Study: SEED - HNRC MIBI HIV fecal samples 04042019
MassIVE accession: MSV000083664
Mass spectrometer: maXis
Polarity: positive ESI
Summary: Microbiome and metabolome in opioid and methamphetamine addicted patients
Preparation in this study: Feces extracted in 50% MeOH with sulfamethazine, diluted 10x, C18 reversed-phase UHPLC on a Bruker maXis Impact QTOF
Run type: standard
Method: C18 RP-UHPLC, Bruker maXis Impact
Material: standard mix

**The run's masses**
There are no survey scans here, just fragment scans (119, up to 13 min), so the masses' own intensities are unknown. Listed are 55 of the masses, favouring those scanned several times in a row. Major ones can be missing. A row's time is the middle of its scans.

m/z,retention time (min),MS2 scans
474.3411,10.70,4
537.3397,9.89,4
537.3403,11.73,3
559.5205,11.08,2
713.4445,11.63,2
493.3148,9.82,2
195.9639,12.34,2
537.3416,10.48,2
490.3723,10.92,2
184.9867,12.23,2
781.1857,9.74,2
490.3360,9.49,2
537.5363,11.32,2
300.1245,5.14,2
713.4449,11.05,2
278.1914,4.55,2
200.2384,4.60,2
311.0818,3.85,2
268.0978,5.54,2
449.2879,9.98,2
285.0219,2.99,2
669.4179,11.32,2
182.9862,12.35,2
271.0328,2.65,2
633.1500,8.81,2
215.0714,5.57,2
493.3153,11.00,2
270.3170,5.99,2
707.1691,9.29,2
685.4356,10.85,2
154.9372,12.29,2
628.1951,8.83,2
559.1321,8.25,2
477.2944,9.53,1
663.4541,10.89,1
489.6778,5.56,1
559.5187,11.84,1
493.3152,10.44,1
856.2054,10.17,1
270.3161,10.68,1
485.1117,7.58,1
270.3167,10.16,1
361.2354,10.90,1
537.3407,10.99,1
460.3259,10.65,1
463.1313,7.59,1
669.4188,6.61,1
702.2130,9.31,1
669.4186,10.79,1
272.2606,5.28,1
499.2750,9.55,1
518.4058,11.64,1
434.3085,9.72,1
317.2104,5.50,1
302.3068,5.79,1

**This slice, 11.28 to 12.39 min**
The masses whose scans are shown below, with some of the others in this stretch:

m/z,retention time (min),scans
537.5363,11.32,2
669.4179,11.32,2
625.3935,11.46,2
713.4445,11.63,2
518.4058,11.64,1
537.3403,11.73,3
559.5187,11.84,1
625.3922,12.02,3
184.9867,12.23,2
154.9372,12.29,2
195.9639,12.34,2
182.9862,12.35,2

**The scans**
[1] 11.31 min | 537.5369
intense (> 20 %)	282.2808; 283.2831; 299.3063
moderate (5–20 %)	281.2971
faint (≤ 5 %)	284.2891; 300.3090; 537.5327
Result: [M+H]+ of C34H68N2O2; a weak lead is N-[2-(hexadecanoylamino)ethyl]hexadecanamide, CCCCCCCCCCCCCCCC(=O)NCCNC(=O)CCCCCCCCCCCCCCC or something close to it.
Assigned peaks:
  537.5327 precursor
  299.3063 C18H39N2O+
  282.2808 C18H36NO+
  281.2971 C18H37N2+

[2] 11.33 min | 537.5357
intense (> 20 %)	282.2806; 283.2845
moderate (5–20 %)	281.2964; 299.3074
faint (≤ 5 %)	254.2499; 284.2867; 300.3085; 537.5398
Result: [M+H]+ of C34H68N2O2; a weak lead is N-[2-(hexadecanoylamino)ethyl]hexadecanamide, CCCCCCCCCCCCCCCC(=O)NCCNC(=O)CCCCCCCCCCCCCCC or something close to it. Likely class: Fatty Acyls.
Assigned peaks:
  537.5398 precursor
  299.3074 C18H39N2O+
  282.2806 C18H36NO+
  281.2964 C18H37N2+

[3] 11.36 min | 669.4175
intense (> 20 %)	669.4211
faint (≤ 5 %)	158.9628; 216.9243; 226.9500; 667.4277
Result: Composition C34H62NaO11+; not identified further. This ion alone may not settle the call.

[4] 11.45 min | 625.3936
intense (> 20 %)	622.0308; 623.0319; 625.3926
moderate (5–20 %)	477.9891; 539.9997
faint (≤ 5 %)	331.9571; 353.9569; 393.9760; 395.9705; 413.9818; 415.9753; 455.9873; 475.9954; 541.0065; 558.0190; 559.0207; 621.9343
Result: Composition C32H58NaO10+; not identified further. This ion alone may not settle the call. Much of the strong signal is not assigned to this ion.

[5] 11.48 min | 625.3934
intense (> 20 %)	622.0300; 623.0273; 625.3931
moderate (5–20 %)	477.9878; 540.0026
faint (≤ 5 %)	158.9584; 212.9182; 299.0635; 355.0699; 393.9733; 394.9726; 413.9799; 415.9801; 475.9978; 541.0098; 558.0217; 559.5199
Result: Best ion formula, uncertain: C32H58NaO10+. This ion alone may not settle the call. Much of the strong signal is not assigned to this ion.

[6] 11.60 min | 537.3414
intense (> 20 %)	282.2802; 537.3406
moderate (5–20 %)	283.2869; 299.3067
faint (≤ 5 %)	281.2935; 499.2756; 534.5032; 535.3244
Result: Composition C28H50NaO8+; not identified further. This ion alone may not settle the call.

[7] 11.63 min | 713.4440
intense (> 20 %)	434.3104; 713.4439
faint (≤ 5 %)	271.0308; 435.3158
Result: Best ion formula, uncertain: C36H66NaO12+. This ion alone may not settle the call.

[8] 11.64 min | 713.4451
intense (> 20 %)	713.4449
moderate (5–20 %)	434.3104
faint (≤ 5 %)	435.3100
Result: Best ion formula, uncertain: C36H66NaO12+. This ion alone may not settle the call.

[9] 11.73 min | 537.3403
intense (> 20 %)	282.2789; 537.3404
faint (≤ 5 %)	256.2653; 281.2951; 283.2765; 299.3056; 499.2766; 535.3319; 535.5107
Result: Best ion formula, uncertain: C28H50NaO8+. This ion alone may not settle the call.

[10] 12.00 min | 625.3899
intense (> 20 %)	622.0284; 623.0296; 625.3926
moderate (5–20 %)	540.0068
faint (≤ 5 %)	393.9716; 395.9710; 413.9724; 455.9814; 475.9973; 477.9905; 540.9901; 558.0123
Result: Composition C32H58NaO10+; not identified further. This ion alone may not settle the call. Much of the strong signal is not assigned to this ion.

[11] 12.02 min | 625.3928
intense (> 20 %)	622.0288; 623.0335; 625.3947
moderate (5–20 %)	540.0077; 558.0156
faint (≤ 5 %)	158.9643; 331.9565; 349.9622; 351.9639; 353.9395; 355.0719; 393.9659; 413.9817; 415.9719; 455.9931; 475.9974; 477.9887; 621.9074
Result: Composition C32H58NaO10+; not identified further. This ion alone may not settle the call. Much of the strong signal is not assigned to this ion.

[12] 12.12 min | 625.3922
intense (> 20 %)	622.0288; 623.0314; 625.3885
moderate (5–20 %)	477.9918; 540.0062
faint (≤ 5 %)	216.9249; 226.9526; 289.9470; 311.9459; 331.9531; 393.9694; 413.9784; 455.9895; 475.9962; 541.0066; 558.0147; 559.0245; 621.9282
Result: Composition C32H58NaO10+; not identified further. This ion alone may not settle the call. Much of the strong signal is not assigned to this ion.

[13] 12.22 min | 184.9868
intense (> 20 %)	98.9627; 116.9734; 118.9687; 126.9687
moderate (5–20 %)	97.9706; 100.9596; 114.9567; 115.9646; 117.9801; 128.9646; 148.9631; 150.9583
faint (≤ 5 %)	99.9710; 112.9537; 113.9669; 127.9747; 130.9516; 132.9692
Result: Likely inorganic or metal-containing ion.

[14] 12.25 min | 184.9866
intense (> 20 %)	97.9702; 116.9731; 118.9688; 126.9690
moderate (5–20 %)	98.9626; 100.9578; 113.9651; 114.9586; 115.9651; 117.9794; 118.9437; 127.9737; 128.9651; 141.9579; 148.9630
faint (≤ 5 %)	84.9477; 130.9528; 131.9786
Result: Likely inorganic or metal-containing ion.

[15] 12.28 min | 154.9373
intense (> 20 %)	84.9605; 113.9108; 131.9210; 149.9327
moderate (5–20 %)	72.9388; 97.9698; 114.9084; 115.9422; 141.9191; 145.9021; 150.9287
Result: Likely inorganic or metal-containing ion.

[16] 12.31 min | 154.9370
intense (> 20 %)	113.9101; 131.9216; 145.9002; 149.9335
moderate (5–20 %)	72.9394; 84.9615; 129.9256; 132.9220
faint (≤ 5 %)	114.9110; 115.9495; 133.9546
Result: Likely inorganic or metal-containing ion.

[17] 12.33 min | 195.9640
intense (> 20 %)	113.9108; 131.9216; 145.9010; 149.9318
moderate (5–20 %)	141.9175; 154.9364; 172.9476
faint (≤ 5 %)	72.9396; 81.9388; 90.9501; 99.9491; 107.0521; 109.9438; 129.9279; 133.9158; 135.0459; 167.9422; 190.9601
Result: Likely inorganic or metal-containing ion.

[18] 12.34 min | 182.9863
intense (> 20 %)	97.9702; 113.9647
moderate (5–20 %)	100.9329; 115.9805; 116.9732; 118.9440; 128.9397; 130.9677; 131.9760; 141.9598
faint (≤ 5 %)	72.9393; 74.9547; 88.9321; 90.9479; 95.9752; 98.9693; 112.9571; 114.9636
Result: Likely inorganic or metal-containing ion.

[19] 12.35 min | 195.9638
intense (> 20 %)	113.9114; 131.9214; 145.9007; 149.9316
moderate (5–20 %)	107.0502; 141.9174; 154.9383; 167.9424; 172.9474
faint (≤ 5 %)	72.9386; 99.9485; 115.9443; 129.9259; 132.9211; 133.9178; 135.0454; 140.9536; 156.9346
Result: Likely inorganic or metal-containing ion.

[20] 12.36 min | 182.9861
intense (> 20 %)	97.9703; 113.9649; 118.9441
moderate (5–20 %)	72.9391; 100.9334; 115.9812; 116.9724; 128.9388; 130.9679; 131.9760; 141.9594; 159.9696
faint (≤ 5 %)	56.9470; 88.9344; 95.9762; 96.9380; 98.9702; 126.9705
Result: Likely inorganic or metal-containing ion.

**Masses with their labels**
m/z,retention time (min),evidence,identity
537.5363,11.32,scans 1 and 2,"tentatively N-[2-(hexadecanoylamino)ethyl]hexadecanamide or an isomer, C34H68N2O2 [M+H]+, usually a lab contaminant"
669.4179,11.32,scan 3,probably C34H62NaO11+
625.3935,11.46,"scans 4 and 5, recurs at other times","probably C32H58NaO10+ (the spectrum may be mixed) (perhaps background, or a peak's tail)"
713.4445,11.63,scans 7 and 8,tentatively C36H66NaO12+
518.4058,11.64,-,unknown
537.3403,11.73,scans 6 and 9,probably C28H50NaO8+
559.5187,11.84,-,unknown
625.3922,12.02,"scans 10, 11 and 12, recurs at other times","probably C32H58NaO10+ (the spectrum may be mixed) (perhaps background, or a peak's tail)"
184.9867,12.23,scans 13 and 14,probably an inorganic or metal-containing ion
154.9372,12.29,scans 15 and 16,probably an inorganic or metal-containing ion
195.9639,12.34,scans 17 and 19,probably an inorganic or metal-containing ion
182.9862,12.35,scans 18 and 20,probably an inorganic or metal-containing ion